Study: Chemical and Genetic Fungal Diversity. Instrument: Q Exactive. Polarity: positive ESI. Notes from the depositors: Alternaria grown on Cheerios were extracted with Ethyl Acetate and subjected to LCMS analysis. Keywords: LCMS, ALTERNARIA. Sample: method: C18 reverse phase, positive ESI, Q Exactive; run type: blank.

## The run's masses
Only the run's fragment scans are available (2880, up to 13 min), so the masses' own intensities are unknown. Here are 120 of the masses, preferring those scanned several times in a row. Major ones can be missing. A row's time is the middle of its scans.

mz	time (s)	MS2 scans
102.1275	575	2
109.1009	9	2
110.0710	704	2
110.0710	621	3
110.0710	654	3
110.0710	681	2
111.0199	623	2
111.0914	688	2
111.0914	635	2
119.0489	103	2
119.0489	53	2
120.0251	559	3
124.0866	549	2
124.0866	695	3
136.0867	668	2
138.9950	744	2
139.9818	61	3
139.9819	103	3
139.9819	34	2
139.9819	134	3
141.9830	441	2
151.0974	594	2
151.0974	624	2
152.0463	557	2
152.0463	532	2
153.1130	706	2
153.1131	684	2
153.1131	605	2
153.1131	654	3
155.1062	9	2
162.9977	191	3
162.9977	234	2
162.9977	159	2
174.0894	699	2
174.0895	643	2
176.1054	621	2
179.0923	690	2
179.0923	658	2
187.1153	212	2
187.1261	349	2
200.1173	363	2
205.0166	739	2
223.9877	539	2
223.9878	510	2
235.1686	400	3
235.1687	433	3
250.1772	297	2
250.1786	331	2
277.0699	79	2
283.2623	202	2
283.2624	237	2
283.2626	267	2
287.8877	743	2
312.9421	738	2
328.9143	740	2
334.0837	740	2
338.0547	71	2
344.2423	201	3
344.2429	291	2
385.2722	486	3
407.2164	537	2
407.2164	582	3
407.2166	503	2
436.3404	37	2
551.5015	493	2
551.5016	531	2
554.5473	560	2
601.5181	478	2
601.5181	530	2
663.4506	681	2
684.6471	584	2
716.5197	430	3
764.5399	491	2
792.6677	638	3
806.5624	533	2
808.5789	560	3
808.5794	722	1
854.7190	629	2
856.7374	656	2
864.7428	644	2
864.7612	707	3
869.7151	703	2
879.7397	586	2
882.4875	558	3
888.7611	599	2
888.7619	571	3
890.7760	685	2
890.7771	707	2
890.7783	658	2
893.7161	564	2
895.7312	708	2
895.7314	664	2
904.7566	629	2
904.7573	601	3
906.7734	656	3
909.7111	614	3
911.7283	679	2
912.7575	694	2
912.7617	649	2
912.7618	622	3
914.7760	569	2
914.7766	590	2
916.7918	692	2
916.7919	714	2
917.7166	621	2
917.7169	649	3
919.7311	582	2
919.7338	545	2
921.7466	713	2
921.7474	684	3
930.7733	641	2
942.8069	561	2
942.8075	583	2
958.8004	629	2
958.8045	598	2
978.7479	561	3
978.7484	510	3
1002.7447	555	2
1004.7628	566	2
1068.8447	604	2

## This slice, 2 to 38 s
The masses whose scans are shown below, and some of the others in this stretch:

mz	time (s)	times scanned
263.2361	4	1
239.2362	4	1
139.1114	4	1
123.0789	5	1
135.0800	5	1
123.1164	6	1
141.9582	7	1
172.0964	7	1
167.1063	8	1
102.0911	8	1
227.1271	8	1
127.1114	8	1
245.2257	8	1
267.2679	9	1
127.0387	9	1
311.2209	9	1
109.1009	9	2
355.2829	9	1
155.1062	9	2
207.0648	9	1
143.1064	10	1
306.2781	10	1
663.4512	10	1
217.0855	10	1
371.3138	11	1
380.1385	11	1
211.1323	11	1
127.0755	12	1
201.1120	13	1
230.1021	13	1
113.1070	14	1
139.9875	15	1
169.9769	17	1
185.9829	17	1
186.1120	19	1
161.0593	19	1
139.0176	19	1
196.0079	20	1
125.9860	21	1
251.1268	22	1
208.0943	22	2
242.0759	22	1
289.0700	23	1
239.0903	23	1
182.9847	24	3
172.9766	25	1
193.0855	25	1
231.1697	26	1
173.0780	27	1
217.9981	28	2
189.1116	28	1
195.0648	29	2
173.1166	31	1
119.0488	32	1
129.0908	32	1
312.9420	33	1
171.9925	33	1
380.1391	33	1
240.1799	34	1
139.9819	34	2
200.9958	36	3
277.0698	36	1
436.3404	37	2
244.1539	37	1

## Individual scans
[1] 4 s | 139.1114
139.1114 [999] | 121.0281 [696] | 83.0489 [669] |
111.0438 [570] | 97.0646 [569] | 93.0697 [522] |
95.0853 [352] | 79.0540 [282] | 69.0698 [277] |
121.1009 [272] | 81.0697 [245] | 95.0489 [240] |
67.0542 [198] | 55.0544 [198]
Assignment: The ion is C9H15O+. (p = 1.00).
Possible structures for C9H14O [M+H]+ (probability):
  0.25 2,4-Nonadienal, CCCCC=CC=CC=O
  0.75 not listed
Peaks:
  55.0544 = C4H7+ loss of C5H8O
  67.0542 = C5H7+ loss of C4H8O
  69.0698 = C5H9+ loss of C4H6O
  79.0540 = C6H7+ loss of C3H8O
  81.0697 = C6H9+ loss of C3H6O
  83.0489 = C5H7O+ loss of C4H8
  93.0697 = C7H9+ loss of C2H6O
  95.0489 = C6H7O+ loss of C3H8
  95.0853 = C7H11+ loss of C2H4O
  97.0646 = C6H9O+ loss of C3H6
  121.1009 = C9H13+ loss of H2O
  139.1114 = precursor

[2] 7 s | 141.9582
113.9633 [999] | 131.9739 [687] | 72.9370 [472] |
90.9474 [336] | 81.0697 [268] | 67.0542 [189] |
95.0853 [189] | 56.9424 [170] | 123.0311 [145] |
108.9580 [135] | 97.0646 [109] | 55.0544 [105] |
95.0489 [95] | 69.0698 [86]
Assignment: Likely inorganic or metal-containing ion. (p = 0.80)

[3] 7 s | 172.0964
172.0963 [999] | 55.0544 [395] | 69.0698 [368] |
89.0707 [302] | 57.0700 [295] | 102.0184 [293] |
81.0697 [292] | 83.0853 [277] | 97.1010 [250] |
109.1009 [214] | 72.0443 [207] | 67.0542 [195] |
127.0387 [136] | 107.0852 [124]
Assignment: C8H14NO3+; most likely C8H13NO3 as [M+H]+. No structure assigned. (p = 0.83).
Peaks:
  55.0544 = C4H7+
  57.0700 = C4H9+
  67.0542 = C5H7+
  69.0698 = C5H9+
  72.0443 = C3H6NO+
  81.0697 = C6H9+ loss of C2H5NO3
  83.0853 = C6H11+ loss of C2H3NO3
  97.1010 = C7H13+ loss of CHNO3
  102.0184 = C3H4NO3+ loss of C5H10
  127.0387 = C6H7O3+ loss of C2H7N
  172.0963 = precursor

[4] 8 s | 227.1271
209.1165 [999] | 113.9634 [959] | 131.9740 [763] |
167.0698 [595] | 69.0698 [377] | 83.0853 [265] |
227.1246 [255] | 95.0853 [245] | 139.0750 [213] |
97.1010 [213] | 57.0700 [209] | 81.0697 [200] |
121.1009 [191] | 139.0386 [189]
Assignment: C12H19O4+; most likely C12H18O4 as [M+H]+. No structure assigned. (p = 0.77).
Peaks:
  57.0700 = C4H9+
  69.0698 = C5H9+
  81.0697 = C6H9+
  83.0853 = C6H11+
  95.0853 = C7H11+
  97.1010 = C7H13+
  121.1009 = C9H13+
  139.0386 = C7H7O3+ loss of C5H12O
  139.0750 = C8H11O2+ loss of C4H8O2
  167.0698 = C9H11O3+ loss of C3H8O
  209.1165 = C12H17O3+ loss of H2O
  227.1246 = precursor

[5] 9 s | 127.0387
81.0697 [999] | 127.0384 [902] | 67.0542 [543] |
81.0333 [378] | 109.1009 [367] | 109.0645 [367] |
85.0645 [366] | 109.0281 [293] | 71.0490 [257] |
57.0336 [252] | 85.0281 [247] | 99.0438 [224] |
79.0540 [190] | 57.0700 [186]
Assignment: The ion is C6H7O3+. (p = 1.00).
Peaks:
  57.0336 = C3H5O+ loss of C3H2O2
  71.0490 = C4H7O+ loss of C2O2
  81.0333 = C5H5O+ loss of CH2O2
  85.0281 = C4H5O2+ loss of C2H2O
  99.0438 = C5H7O2+ loss of CO
  109.0281 = C6H5O2+ loss of H2O
  127.0384 = precursor

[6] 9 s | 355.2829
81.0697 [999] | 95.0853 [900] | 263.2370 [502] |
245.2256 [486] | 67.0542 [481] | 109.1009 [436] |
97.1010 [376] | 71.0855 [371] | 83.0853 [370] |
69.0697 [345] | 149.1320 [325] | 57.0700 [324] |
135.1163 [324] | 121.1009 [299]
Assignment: C21H39O4+; most likely C21H38O4 as [M+H]+. No structure assigned. (p = 0.97).
Peaks:
  57.0700 = C4H9+
  67.0542 = C5H7+
  69.0697 = C5H9+
  71.0855 = C5H11+
  81.0697 = C6H9+
  83.0853 = C6H11+
  95.0853 = C7H11+
  97.1010 = C7H13+
  109.1009 = C8H13+
  121.1009 = C9H13+
  135.1163 = C10H15+
  149.1320 = C11H17+
  245.2256 = C18H29+
  263.2370 = C18H31O+ loss of C3H8O3

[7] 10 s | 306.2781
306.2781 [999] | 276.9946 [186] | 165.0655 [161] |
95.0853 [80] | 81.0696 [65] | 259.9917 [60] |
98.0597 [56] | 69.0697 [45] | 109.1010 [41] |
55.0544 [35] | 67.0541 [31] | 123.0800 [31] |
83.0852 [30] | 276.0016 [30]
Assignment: Ion formula probably C20H36NO+.

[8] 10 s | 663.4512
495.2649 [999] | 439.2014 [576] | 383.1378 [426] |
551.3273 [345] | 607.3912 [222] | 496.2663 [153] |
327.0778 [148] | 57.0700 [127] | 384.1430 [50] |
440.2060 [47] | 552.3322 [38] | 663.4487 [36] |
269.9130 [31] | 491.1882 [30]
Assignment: [M+H]+ of C42H63O4P; probably Tris(2,4-di-tert-butylphenyl)phosphate, CC(C)(C)c1ccc(OP(=O)(Oc2ccc(C(C)(C)C)cc2C(C)(C)C)Oc2ccc(C(C)(C)C)cc2C(C)(C)C)c(C(C)(C)C)c1 or a near isomer. (p = 0.74). Likely class: Organic phosphoric acids and derivatives.
Possible structures for C42H63O4P [M+H]+ (probability):
  0.41 Tris(2,4-di-tert-butylphenyl)phosphate, CC(C)(C)c1ccc(OP(=O)(Oc2ccc(C(C)(C)C)cc2C(C)(C)C)Oc2ccc(C(C)(C)C)cc2C(C)(C)C)c(C(C)(C)C)c1
  0.59 not listed
Peaks:
  57.0700 = C4H9+
  327.0778 = C18H16O4P+
  439.2014 = C26H32O4P+
  495.2649 = C30H40O4P+
  551.3273 = C34H48O4P+
  607.3912 = C38H56O4P+ loss of C4H8
  663.4487 = precursor

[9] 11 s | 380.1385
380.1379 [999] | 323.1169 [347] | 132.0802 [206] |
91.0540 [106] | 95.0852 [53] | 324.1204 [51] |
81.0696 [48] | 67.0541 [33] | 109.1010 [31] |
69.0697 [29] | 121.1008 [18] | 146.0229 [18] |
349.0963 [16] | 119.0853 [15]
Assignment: [M+H]+ of C24H17N3O2, probably Benzomalvin B, CN1C(=O)c2ccccc2-n2c(nc3ccccc3c2=O)C1=Cc1ccccc1. (p = 0.83). Likely class: Pyrimidodiazepines.
Possible structures for C24H17N3O2 [M+H]+ (probability):
  0.83 Benzomalvin B, CN1C(=O)c2ccccc2-n2c(nc3ccccc3c2=O)C1=Cc1ccccc1
  0.17 not listed
Peaks:
  67.0541 = C5H7+
  81.0696 = C6H9+
  91.0540 = C7H7+ benzyl/tropylium
  132.0802 = C9H10N+
  323.1169 = C22H15N2O+ loss of C2H3NO
  349.0963 = C23H13N2O2+ loss of CH5N
  380.1379 = precursor

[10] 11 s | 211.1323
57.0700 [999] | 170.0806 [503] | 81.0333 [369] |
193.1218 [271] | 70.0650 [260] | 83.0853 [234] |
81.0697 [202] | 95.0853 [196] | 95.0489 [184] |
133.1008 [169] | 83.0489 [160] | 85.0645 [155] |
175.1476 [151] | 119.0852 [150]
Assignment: Mass differences fit H2O to 193.1218. Small ions: 133.1008 C10H13+, 119.0852 C9H11+, 95.0853 C7H11+, 95.0489 C6H7O+, 85.0645 C5H9O+, 83.0853 C6H11+, 83.0489 C5H7O+, 81.0697 C6H9+, 81.0333 C5H5O+, 57.0700 C4H9+.

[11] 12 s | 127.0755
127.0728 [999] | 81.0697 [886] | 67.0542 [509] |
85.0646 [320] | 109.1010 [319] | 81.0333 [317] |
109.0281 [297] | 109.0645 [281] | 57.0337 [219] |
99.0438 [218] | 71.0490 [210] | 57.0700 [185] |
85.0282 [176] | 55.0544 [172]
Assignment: Mass differences fit C2H2O to 85.0646, CH2O2 to 81.0697, C2H6O to 81.0333, C2H4O2 to 67.0542. Small ions: 109.0645 C7H9O+, 99.0438 C5H7O2+, 85.0646 C5H9O+, 85.0282 C4H5O2+, 81.0697 C6H9+, 81.0333 C5H5O+, 71.0490 C4H7O+, 67.0542 C5H7+, 57.0700 C4H9+, 57.0337 C3H5O+, 55.0544 C4H7+.

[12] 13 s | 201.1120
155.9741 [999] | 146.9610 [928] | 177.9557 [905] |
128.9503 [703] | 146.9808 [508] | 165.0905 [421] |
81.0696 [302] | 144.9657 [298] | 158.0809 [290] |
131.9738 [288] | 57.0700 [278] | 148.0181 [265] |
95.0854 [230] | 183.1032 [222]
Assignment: Ion formula probably C10H17O4+. This scan alone may not settle the call. Much of the strong signal is not assigned to this ion.

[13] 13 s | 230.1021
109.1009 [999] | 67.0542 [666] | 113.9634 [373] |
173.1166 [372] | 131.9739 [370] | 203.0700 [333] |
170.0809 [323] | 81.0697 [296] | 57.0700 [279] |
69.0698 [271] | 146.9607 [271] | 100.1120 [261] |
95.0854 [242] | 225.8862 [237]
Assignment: The ion is C10H16NO5+. This scan alone may not settle the call. (p = 0.98).
Peaks:
  57.0700 = C4H9+
  67.0542 = C5H7+
  69.0698 = C5H9+
  81.0697 = C6H9+
  95.0854 = C7H11+
  109.1009 = C8H13+
  170.0809 = C8H12NO3+ loss of C2H4O2

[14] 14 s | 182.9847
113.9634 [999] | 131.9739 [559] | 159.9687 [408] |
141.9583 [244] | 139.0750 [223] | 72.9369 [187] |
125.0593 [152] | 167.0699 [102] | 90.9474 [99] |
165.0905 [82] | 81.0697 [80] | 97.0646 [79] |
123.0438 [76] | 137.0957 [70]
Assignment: Probably not a sample metabolite as such: iron adduct ion, FeC5H7N2O2+. This scan alone may not settle the call. (p = 0.92)

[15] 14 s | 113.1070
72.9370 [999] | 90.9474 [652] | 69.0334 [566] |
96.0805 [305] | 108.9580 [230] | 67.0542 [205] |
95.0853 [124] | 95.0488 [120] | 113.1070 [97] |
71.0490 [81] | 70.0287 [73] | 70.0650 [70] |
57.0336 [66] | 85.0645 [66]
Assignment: C6H13N2+; most likely C6H12N2 as [M+H]+. No structure assigned. Much of the strong signal is not assigned to this ion.

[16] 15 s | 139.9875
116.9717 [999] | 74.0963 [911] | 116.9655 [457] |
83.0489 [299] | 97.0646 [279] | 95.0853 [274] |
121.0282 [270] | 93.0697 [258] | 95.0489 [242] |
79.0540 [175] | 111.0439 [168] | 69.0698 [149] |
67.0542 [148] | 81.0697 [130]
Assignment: Likely inorganic or metal-containing ion. This scan alone may not settle the call. (p = 0.78)

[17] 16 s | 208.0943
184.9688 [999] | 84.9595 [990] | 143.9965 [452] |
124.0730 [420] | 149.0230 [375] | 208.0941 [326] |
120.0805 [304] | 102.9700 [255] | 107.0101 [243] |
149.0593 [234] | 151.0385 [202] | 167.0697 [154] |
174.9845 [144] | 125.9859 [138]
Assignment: Ion formula probably C9H15NNaO3+. This ion alone may not settle the call. Much of the strong signal is not assigned to this ion.

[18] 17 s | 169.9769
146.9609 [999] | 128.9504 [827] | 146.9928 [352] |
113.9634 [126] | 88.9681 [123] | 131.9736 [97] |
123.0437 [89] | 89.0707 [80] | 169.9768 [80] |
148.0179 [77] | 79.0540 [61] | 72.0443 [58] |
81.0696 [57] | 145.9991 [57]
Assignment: Probably not a sample metabolite as such: iron adduct ion, FeC4H6N2O2+. (p = 0.95)

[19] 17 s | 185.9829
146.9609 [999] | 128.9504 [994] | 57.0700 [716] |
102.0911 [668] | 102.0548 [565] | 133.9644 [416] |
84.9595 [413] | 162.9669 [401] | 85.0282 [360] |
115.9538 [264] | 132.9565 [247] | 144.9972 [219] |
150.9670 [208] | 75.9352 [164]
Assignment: Likely inorganic or metal-containing ion. (p = 0.65)

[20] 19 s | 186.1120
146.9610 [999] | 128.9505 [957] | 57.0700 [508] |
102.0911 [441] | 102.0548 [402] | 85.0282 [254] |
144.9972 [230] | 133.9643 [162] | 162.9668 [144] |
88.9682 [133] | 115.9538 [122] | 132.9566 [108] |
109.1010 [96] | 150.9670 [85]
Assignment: C9H16NO3+; most likely C9H15NO3 as [M+H]+. No structure assigned. Much of the strong signal is not assigned to this ion.

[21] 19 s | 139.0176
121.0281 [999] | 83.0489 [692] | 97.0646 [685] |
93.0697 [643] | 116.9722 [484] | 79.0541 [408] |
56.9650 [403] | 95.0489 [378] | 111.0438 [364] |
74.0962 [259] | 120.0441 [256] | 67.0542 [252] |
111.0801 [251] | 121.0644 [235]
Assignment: Not annotated.

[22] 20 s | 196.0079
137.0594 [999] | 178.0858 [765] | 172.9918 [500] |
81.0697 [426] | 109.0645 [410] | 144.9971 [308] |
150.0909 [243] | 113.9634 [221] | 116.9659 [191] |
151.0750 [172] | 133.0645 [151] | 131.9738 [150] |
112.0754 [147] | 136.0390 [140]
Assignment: Unknown.

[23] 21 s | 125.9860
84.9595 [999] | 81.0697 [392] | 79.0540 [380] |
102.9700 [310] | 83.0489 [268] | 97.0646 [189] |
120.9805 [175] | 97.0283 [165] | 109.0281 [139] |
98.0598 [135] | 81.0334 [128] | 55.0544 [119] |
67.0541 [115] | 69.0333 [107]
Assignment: No annotation.

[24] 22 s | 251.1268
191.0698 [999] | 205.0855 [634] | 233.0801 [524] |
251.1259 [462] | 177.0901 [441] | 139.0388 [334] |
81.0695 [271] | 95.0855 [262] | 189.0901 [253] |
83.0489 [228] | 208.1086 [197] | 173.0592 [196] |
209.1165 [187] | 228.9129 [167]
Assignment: C14H19O4+; most likely C14H18O4 as [M+H]+. No structure assigned. (p = 0.84).
Peaks:
  81.0695 = C6H9+
  83.0489 = C5H7O+
  95.0855 = C7H11+
  139.0388 = C7H7O3+
  173.0592 = C11H9O2+
  177.0901 = C11H13O2+ loss of C3H6O2
  189.0901 = C12H13O2+ loss of C2H6O2
  191.0698 = C11H11O3+ loss of C3H8O
  205.0855 = C12H13O3+ loss of C2H6O
  208.1086 = C12H16O3+•
  209.1165 = C12H17O3+ loss of C2H2O
  251.1259 = precursor

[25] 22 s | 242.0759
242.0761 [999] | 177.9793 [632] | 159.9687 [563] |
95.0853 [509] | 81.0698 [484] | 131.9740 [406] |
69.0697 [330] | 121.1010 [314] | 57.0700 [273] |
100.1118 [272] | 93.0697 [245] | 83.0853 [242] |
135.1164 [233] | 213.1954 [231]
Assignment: Small ions: 57.0700 C4H9+.

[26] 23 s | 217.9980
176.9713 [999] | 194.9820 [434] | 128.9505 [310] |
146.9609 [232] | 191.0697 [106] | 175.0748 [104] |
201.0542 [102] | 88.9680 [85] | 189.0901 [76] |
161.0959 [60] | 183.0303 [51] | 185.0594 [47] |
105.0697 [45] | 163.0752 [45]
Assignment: Probably not a sample metabolite as such: iron adduct ion, FeC5H10N2O4+. (p = 0.75)

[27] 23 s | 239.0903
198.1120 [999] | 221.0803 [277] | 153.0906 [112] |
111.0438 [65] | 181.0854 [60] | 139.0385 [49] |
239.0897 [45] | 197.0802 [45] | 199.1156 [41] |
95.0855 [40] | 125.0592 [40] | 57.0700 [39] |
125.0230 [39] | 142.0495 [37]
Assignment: C12H15O5+; most likely C12H14O5 as [M+H]+. No structure assigned. Much of the strong signal is not assigned to this ion.

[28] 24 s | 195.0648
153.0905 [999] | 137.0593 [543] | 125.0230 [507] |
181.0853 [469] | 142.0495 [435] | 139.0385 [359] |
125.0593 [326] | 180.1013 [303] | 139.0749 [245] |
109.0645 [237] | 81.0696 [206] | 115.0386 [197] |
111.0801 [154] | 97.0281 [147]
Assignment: C10H11O4+; most likely C10H10O4 as [M+H]+. No structure assigned. (p = 0.80).
Peaks:
  81.0696 = C6H9+
  97.0281 = C5H5O2+ loss of C5H6O2
  109.0645 = C7H9O+ loss of C3H2O3
  111.0801 = C7H11O+ loss of C3O3
  115.0386 = C5H7O3+ loss of C5H4O
  125.0230 = C6H5O3+ loss of C4H6O
  125.0593 = C7H9O2+ loss of C3H2O2
  137.0593 = C8H9O2+ loss of C2H2O2
  139.0385 = C7H7O3+ loss of C3H4O
  139.0749 = C8H11O2+ loss of C2O2

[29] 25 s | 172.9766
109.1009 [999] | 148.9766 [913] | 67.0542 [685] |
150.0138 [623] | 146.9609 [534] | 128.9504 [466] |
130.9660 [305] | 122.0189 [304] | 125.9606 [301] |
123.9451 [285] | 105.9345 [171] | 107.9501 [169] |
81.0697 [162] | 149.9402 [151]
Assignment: Probably not a sample metabolite as such: iron adduct ion, FeC4H7NO3+. (p = 0.94)

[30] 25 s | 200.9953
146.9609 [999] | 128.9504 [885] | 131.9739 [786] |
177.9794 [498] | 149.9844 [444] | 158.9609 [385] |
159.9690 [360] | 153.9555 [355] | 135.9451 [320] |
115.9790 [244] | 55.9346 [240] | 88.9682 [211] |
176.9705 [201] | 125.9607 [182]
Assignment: Likely inorganic or metal-containing ion. (p = 0.80)

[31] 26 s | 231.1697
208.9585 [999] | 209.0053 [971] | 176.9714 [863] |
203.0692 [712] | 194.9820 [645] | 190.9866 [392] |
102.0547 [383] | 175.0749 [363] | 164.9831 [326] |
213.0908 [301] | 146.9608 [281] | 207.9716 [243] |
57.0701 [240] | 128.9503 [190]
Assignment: The ion is C11H23N2O3+. This scan alone may not settle the call. Much of the strong signal is not assigned to this ion.

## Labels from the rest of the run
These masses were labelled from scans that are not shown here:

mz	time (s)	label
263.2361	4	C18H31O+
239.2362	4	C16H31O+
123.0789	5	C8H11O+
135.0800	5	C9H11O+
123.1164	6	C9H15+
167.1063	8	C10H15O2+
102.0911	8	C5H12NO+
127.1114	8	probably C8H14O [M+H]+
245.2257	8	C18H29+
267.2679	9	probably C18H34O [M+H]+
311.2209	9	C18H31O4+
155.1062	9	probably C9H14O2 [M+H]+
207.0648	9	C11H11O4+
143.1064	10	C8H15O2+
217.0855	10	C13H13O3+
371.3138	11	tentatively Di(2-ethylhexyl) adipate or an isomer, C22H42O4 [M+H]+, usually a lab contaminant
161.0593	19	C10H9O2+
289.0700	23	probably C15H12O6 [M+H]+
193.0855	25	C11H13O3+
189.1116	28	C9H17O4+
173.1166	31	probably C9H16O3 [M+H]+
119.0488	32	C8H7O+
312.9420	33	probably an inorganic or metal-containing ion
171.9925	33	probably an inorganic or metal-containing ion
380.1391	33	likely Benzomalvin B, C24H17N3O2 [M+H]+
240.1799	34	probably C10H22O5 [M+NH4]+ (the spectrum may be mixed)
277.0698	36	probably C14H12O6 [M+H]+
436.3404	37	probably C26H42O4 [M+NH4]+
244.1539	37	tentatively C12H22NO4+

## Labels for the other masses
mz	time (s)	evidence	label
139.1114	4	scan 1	C9H15O+
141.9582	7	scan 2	probably an inorganic or metal-containing ion
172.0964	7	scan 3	probably C8H13NO3 [M+H]+
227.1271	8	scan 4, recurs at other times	probably C12H18O4 [M+H]+ (perhaps background, or a peak's tail)
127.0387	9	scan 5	C6H7O3+
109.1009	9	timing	probably [M+H-H2O]+ of the molecule that gives 127.1114 (C8H14O)
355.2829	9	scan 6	probably C21H38O4 [M+H]+
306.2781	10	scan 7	tentatively C20H36NO+
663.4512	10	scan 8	likely Tris(2,4-di-tert-butylphenyl)phosphate or an isomer, C42H63O4P [M+H]+, usually a lab contaminant
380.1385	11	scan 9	likely Benzomalvin B, C24H17N3O2 [M+H]+
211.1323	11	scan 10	unlabelled
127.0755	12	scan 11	unlabelled
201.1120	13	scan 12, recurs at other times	tentatively C10H17O4+ (the spectrum may be mixed) (perhaps background, or a peak's tail)
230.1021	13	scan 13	probably C10H16NO5+
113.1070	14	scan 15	probably C6H12N2 [M+H]+ (the spectrum may be mixed)
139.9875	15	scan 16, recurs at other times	probably an inorganic or metal-containing ion (perhaps background, or a peak's tail)
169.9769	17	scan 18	probably an iron adduct ion
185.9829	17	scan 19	probably an inorganic or metal-containing ion
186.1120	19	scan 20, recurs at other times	probably C9H15NO3 [M+H]+ (the spectrum may be mixed) (perhaps background, or a peak's tail)
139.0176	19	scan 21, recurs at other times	unlabelled (perhaps background, or a peak's tail)
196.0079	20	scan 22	unlabelled
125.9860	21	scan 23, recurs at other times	unlabelled (perhaps background, or a peak's tail)
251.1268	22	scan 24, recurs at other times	probably C14H18O4 [M+H]+ (perhaps background, or a peak's tail)
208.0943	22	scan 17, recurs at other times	tentatively C9H15NNaO3+ (the spectrum may be mixed) (perhaps background, or a peak's tail)
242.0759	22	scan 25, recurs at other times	unlabelled (perhaps background, or a peak's tail)
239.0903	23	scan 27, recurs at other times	probably C12H14O5 [M+H]+ (the spectrum may be mixed) (perhaps background, or a peak's tail)
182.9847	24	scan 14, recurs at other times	probably an iron adduct ion (perhaps background, or a peak's tail)
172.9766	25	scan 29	probably an iron adduct ion
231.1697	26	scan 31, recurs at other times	probably C11H23N2O3+ (the spectrum may be mixed) (perhaps background, or a peak's tail)
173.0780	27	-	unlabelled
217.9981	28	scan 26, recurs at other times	probably an iron adduct ion (perhaps background, or a peak's tail)
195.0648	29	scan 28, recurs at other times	probably C10H10O4 [M+H]+ (perhaps background, or a peak's tail)
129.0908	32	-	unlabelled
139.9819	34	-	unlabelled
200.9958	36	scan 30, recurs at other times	probably an inorganic or metal-containing ion (perhaps background, or a peak's tail)

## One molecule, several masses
- At 8 s, 2 masses probably come from one molecule, C8H14O: 127.1114 [M+H]+ and 109.1009 [M+H-H2O]+.